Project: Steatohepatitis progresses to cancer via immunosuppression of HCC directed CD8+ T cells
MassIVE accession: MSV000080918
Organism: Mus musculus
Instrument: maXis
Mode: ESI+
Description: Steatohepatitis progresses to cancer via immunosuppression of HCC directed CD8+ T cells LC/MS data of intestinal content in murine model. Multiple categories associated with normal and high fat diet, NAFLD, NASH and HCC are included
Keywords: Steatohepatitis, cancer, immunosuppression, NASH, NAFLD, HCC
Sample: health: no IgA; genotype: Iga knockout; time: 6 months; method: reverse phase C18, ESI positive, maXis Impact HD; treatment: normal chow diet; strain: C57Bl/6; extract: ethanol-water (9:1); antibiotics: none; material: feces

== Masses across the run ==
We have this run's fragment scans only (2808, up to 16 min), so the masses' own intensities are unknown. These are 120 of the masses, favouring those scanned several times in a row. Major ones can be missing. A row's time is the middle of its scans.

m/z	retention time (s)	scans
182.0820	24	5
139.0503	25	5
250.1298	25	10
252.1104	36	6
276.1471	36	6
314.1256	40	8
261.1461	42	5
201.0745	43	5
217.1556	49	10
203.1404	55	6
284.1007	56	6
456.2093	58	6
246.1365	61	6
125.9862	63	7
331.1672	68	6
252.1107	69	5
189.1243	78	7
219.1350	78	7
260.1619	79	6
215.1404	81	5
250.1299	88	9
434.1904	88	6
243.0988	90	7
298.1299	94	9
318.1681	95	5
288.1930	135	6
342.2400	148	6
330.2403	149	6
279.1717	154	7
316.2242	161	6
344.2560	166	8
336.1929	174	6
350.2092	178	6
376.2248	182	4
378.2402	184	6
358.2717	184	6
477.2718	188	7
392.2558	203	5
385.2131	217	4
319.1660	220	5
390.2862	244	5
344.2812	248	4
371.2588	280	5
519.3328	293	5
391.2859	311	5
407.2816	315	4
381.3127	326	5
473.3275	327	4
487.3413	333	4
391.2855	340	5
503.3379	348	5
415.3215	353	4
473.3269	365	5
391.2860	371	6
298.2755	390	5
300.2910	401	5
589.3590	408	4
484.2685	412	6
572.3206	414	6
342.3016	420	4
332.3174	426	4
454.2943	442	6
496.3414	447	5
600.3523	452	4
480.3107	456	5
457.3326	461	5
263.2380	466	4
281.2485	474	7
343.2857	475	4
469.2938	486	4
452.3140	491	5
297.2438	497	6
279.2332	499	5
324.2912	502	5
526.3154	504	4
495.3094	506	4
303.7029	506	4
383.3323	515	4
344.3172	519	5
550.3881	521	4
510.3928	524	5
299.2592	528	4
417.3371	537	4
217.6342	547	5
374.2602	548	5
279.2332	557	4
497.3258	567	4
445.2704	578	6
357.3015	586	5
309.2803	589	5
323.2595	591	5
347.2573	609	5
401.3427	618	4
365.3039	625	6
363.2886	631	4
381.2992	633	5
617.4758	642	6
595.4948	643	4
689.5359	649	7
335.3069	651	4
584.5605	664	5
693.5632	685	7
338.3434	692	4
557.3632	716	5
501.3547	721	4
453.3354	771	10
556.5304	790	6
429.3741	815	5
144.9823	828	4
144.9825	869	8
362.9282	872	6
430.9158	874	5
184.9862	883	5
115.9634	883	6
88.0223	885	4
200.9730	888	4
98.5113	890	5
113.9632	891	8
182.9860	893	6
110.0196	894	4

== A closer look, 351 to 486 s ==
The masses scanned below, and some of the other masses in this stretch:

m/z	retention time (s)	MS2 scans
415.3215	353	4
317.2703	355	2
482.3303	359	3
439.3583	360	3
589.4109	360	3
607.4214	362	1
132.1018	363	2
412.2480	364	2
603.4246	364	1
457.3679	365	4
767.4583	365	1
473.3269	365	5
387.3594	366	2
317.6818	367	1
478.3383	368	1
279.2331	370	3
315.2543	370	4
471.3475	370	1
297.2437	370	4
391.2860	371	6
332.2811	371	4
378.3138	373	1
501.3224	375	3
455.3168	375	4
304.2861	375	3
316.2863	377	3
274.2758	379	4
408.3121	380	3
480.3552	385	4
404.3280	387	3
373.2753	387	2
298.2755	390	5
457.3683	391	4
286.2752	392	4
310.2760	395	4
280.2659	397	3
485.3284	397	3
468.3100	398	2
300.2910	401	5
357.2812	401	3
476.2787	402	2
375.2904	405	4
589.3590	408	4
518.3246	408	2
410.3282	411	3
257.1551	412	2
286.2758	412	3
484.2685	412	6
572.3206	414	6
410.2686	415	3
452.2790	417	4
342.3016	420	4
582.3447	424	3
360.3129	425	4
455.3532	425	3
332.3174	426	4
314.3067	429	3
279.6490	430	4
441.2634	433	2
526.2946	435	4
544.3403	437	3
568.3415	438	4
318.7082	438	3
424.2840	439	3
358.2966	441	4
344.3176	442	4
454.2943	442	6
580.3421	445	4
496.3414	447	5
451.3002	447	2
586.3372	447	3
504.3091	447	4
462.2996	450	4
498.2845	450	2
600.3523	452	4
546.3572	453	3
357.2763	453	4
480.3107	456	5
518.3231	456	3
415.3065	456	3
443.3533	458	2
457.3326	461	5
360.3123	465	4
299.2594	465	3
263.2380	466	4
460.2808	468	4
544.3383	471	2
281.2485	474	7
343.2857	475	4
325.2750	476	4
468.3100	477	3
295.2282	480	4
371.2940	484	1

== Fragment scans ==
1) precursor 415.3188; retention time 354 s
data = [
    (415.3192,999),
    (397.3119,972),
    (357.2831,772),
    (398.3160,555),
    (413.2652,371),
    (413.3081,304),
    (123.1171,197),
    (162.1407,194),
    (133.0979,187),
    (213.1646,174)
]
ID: Low-mass fragments fit 123.1171 C9H15+. Formula: undetermined. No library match.

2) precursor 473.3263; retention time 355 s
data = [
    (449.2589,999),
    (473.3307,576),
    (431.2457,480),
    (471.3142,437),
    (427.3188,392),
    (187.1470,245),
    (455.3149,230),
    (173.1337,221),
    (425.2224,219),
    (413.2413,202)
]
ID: Neutral losses: H2O to 455.3149, CH2O2 to 427.3188. Low-mass fragments fit 173.1337 C13H17+. Formula: undetermined. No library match.

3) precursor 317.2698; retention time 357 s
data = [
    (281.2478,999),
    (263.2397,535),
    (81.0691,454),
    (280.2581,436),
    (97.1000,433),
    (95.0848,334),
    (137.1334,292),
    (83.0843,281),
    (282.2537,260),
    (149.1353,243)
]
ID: Neutral losses: 2 H2O to 281.2478. The ion is C18H37O4+.

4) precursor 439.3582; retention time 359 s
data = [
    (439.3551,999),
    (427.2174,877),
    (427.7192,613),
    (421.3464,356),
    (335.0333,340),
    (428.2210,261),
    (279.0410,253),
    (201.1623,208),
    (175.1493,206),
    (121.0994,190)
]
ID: Neutral losses: H2O to 421.3464. The ion is C30H47O2+. Much of the strong signal is not assigned to this ion.

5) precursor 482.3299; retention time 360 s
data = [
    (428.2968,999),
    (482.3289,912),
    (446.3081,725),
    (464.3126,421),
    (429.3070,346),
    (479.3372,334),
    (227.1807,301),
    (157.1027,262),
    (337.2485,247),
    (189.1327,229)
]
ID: Neutral losses: 2 H2O to 446.3081, 3 H2O to 428.2968. Tentatively CSCCNC(=O)CCC(C)C1CCC2C3C(O)CC4CC(O)CCC4(C)C3CC(O)C12C or a related isomer (C27H47NO4S, [M+H]+). Class: Steroids and steroid derivatives. This scan alone may not settle the call.
Ranked candidates for C27H47NO4S [M+H]+: CSCCNC(=O)CCC(C)C1CCC2C3C(O)CC4CC(O)CCC4(C)C3CC(O)C12C, p=0.37; CSCCNC(=O)CCC(C)C1CCC2C3C(O)C(O)C4CC(O)CCC4(C)C3CCC12C, p=0.11; other, p=0.52

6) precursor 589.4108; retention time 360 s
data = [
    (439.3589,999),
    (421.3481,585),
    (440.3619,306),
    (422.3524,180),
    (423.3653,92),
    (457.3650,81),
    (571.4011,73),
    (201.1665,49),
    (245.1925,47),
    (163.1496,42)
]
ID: Ion C35H57O7+, likely [M+H]+ of C35H56O7; structure open.

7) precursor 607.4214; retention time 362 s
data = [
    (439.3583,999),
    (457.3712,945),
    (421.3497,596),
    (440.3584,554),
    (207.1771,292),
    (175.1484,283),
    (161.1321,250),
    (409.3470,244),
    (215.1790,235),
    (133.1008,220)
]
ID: The ion is C35H59O8+.

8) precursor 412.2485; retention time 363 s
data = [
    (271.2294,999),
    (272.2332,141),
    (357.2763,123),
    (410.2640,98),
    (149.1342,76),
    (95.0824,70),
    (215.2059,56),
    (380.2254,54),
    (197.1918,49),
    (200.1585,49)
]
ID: [M+H]+ of LPE 13:0, C18H38NO7P (rule-based lipid annotation).

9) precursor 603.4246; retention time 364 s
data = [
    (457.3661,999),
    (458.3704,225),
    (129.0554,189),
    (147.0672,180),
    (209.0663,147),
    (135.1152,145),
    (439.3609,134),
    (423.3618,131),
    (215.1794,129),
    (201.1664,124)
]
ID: Neutral losses: C6H10O4 to 457.3661, C6H12O6 to 423.3618. Tentative composition C34H60NaO7+.

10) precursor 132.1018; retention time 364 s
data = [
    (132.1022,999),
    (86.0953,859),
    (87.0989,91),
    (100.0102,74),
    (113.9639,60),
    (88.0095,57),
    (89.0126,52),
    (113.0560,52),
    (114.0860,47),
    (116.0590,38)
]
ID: Neutral losses: CH2O2 to 86.0953. The ion is C6H14NO2+.

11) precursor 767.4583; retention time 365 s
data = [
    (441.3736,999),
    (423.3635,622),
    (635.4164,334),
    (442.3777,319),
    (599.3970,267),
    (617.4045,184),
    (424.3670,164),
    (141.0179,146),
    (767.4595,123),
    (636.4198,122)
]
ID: Neutral losses: C5H8O4 to 635.4164. Tentatively Soyasaponin IV, CC1(C)CC(O)C2(C)CCC3(C)C(=CCC4C5(C)CCC(OC6OC(C(=O)O)C(O)C(O)C6OC6OCC(O)C(O)C6O)C(C)(CO)C5CCC43C)C2C1 or a related isomer (C41H66O13, [M+H]+).
Ranked candidates for C41H66O13 [M+H]+: Soyasaponin IV, CC1(C)CC(O)C2(C)CCC3(C)C(=CCC4C5(C)CCC(OC6OC(C(=O)O)C(O)C(O)C6OC6OCC(O)C(O)C6O)C(C)(CO)C5CCC43C)C2C1, p=0.17; other, p=0.83

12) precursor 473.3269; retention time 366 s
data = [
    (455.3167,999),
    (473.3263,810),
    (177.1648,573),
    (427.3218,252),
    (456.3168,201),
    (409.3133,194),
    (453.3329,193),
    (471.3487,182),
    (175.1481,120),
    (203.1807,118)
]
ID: The ion is C29H45O5+.

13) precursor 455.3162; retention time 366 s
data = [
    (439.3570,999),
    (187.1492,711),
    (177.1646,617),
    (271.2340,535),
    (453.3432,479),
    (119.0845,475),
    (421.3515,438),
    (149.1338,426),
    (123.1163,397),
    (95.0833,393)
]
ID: Low-mass fragments fit 123.1163 C9H15+. Formula: undetermined. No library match.

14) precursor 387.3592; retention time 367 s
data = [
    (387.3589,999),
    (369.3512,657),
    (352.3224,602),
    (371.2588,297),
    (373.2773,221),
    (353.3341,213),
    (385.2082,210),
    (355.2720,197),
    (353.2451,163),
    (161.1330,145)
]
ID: Neutral losses: H2O + NH3 to 352.3224. Tentative composition C22H47N2O3+. This scan alone may not settle the call.

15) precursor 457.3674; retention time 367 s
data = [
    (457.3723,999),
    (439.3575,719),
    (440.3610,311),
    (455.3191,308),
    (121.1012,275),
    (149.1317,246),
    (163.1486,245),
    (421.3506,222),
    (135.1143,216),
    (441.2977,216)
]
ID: Neutral losses: H2O to 439.3575. Low-mass fragments fit 163.1486 C12H19+, 121.1012 C9H13+. Formula: undetermined. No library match.

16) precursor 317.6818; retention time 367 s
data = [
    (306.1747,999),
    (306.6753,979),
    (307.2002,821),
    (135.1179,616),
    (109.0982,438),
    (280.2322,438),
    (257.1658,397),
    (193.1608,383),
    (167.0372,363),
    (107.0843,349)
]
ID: Formula: undetermined. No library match.

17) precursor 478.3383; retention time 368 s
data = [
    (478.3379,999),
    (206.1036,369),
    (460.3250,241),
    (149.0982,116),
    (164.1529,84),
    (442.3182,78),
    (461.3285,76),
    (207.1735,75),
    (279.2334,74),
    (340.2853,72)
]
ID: Tentative composition C24H48NO8+.

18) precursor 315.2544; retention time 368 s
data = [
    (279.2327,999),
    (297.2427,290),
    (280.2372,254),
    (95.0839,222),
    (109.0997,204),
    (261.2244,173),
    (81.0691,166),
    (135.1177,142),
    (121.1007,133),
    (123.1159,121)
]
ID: The ion is C18H35O4+. Possibly formed in the source.

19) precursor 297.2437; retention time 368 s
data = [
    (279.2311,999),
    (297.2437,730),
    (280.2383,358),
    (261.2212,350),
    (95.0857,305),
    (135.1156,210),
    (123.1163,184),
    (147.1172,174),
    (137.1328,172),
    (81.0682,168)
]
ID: The ion is C18H33O3+. Possibly formed in the source.

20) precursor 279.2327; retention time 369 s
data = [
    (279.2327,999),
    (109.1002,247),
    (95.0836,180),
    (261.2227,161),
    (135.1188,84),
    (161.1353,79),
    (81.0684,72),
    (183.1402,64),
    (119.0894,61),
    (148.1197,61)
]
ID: Neutral losses: H2O to 261.2227. The ion is C18H31O2+.

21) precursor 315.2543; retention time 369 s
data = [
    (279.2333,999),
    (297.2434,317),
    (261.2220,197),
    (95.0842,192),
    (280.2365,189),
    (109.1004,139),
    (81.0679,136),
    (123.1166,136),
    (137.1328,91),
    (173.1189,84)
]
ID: The ion is C18H35O4+. Possibly formed in the source.

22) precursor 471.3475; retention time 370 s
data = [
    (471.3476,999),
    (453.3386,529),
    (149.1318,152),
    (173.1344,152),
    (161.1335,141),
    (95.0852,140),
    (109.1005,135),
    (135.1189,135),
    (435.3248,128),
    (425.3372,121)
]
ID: Neutral losses: 2 H2O to 435.3248. The ion is C30H47O4+.

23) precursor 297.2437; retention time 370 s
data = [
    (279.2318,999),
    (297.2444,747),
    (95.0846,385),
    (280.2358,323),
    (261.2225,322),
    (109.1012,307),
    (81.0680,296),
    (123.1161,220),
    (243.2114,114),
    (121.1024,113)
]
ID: The ion is C18H33O3+. Possibly formed in the source.

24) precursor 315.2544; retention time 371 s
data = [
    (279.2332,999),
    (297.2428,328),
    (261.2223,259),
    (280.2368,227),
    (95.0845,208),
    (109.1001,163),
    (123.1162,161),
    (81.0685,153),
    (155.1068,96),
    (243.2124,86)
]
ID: The ion is C18H35O4+. Possibly formed in the source.

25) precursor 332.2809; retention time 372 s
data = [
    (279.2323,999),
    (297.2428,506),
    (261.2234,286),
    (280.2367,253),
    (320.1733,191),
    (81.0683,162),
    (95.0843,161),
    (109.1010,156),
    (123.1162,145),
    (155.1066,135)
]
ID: Ion C18H38NO4+, likely [M+NH4]+ of C18H34O4; structure open.

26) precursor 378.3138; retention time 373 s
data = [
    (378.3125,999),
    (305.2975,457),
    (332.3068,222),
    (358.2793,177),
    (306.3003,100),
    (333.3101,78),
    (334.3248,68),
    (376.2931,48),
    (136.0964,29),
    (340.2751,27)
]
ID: Neutral losses: CH2O2 to 332.3068. Tentative composition C22H40N3O2+. This scan alone may not settle the call.

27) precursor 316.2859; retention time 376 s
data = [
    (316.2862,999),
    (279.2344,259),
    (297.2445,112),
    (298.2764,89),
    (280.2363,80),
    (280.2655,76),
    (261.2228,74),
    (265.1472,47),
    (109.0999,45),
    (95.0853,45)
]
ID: The ion is C18H38NO3+. This scan alone may not settle the call.

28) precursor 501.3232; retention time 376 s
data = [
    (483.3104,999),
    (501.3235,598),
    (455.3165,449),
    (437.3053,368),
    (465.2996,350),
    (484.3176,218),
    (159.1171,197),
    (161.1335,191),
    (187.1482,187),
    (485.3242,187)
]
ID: The ion is C30H45O6+.

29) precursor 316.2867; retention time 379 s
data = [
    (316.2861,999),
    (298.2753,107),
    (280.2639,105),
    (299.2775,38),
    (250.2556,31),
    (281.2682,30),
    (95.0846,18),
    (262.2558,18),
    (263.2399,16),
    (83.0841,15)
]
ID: The ion is C18H38NO3+.

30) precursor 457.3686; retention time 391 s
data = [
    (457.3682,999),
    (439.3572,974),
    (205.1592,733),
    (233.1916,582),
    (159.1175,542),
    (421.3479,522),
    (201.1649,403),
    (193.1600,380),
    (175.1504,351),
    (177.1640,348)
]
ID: The ion is C30H49O3+.

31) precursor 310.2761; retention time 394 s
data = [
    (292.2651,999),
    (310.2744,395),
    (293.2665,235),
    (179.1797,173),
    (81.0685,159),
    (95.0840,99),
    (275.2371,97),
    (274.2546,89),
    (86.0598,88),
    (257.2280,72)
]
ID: The ion is C19H36NO2+.

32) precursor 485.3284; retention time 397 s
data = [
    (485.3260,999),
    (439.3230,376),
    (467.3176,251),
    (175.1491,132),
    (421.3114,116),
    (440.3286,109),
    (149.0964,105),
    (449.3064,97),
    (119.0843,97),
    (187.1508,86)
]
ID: The ion is C30H45O5+.

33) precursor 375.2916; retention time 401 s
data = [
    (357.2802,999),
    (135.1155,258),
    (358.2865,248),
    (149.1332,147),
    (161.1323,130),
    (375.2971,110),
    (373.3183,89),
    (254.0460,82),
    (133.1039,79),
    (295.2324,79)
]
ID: The ion is C24H39O3+.

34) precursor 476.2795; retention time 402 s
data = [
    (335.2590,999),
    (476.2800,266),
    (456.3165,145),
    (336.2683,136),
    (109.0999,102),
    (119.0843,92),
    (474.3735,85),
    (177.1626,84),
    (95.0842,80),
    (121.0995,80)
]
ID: Fragments are those of a lysophosphatidylethanolamine. Mass fits LPE 18:3, C23H42NO7P, as [M+H]+.

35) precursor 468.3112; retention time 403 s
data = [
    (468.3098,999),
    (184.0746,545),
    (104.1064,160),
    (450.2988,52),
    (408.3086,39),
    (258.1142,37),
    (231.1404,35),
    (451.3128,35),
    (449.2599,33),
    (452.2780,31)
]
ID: LPC 14:0, C22H46NO7P, [M+H]+; lysophosphatidylcholine by its class-specific fragments.

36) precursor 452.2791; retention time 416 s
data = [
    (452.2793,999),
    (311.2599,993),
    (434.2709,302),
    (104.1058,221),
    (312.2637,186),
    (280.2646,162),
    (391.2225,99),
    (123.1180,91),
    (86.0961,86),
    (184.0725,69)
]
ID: The ion is C21H43NO7P+.

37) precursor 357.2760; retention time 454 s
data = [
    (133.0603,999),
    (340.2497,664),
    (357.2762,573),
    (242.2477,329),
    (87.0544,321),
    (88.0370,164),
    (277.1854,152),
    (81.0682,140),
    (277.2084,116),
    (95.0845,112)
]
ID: Neutral losses: NH3 to 340.2497. Ion C19H37N2O4+, likely [M+H]+ of C19H36N2O4; structure open. Class: Carboxylic acids and derivatives.

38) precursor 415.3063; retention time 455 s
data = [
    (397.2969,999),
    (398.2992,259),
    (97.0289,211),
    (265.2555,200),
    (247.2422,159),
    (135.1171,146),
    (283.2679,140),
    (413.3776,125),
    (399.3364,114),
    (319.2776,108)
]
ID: Tentative composition C23H43O6+.

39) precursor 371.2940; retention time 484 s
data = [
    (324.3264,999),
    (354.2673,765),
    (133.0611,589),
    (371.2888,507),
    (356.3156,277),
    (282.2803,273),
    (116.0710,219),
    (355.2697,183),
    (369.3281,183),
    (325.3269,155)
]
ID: Neutral losses: NH3 to 354.2673. Low-mass fragments fit 116.0710 C5H10NO2+. Formula: undetermined. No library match.

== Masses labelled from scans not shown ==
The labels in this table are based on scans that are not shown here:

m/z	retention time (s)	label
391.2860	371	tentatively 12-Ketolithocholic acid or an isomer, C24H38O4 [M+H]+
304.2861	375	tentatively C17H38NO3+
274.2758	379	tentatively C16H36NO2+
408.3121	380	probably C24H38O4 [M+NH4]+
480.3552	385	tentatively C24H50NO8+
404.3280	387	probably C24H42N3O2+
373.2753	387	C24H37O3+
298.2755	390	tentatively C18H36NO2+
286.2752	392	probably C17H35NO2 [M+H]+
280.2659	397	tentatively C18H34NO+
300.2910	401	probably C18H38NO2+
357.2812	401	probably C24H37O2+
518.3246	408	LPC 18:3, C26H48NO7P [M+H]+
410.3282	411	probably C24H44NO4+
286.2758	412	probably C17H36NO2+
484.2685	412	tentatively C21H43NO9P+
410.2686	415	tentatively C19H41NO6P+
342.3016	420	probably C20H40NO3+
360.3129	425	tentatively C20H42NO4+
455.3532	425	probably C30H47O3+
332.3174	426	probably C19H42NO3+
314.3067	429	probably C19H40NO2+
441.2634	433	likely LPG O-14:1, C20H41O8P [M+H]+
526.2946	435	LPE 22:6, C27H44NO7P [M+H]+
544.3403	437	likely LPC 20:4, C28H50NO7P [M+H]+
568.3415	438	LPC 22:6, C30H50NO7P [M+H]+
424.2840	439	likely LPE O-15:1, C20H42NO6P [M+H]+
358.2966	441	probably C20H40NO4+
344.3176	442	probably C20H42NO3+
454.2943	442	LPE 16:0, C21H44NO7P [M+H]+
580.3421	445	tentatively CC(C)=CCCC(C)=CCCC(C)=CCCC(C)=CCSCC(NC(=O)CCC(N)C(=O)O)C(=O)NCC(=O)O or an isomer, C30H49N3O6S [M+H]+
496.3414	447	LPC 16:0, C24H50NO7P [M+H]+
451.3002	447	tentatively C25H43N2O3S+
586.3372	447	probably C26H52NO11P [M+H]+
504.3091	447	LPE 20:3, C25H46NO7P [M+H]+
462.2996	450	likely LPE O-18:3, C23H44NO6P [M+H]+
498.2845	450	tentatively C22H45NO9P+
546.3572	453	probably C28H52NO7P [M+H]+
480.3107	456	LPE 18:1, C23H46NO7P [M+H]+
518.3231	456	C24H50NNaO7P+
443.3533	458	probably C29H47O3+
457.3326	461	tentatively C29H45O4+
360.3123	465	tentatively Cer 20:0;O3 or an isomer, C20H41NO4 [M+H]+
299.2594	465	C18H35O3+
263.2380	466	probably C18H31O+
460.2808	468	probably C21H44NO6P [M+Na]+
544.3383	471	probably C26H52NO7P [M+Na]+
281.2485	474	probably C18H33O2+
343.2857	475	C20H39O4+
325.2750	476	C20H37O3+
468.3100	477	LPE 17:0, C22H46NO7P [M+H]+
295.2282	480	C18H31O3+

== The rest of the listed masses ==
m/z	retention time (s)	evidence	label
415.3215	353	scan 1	unknown
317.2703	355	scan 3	probably C18H37O4+
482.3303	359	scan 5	tentatively CSCCNC(=O)CCC(C)C1CCC2C3C(O)CC4CC(O)CCC4(C)C3CC(O)C12C or an isomer, C27H47NO4S [M+H]+
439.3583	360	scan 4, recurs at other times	probably C30H47O2+ (the spectrum may be mixed) (perhaps background, or a peak's tail)
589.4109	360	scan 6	probably C35H56O7 [M+H]+
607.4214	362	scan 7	probably C35H59O8+
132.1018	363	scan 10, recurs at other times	probably C6H14NO2+ (perhaps background, or a peak's tail)
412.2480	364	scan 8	LPE 13:0, C18H38NO7P [M+H]+
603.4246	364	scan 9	tentatively C34H60NaO7+
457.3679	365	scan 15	unknown
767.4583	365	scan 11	tentatively Soyasaponin IV or an isomer, C41H66O13 [M+H]+
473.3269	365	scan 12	C29H45O5+
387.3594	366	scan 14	tentatively C22H47N2O3+
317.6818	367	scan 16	unknown
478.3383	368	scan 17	tentatively C24H48NO8+
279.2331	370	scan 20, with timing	probably [M+H-2H2O]+ of the molecule that gives 332.2811 (C18H34O4)
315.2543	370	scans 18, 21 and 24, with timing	probably [M+H]+ of the molecule that gives 332.2811 (C18H34O4)
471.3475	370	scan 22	probably C30H47O4+
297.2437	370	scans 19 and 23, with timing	probably [M+H-H2O]+ of the molecule that gives 332.2811 (C18H34O4)
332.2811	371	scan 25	probably C18H34O4 [M+NH4]+
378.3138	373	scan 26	tentatively C22H40N3O2+
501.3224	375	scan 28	C30H45O6+
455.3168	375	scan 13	unknown
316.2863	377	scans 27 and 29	probably C18H38NO3+
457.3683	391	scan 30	C30H49O3+
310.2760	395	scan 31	C19H36NO2+
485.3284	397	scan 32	C30H45O5+
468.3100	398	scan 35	LPC 14:0, C22H46NO7P [M+H]+
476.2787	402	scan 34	LPE 18:3, C23H42NO7P [M+H]+
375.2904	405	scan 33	C24H39O3+
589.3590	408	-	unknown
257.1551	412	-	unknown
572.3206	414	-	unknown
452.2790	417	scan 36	C21H43NO7P+
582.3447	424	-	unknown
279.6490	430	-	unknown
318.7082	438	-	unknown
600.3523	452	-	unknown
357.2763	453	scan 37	probably C19H36N2O4 [M+H]+
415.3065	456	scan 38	tentatively C23H43O6+
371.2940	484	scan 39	unknown

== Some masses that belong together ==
- At 371 s, 4 masses probably come from one molecule, C18H34O4: 332.2811 [M+NH4]+, 315.2543 [M+H]+, 297.2437 [M+H-H2O]+ and 279.2331 [M+H-2H2O]+.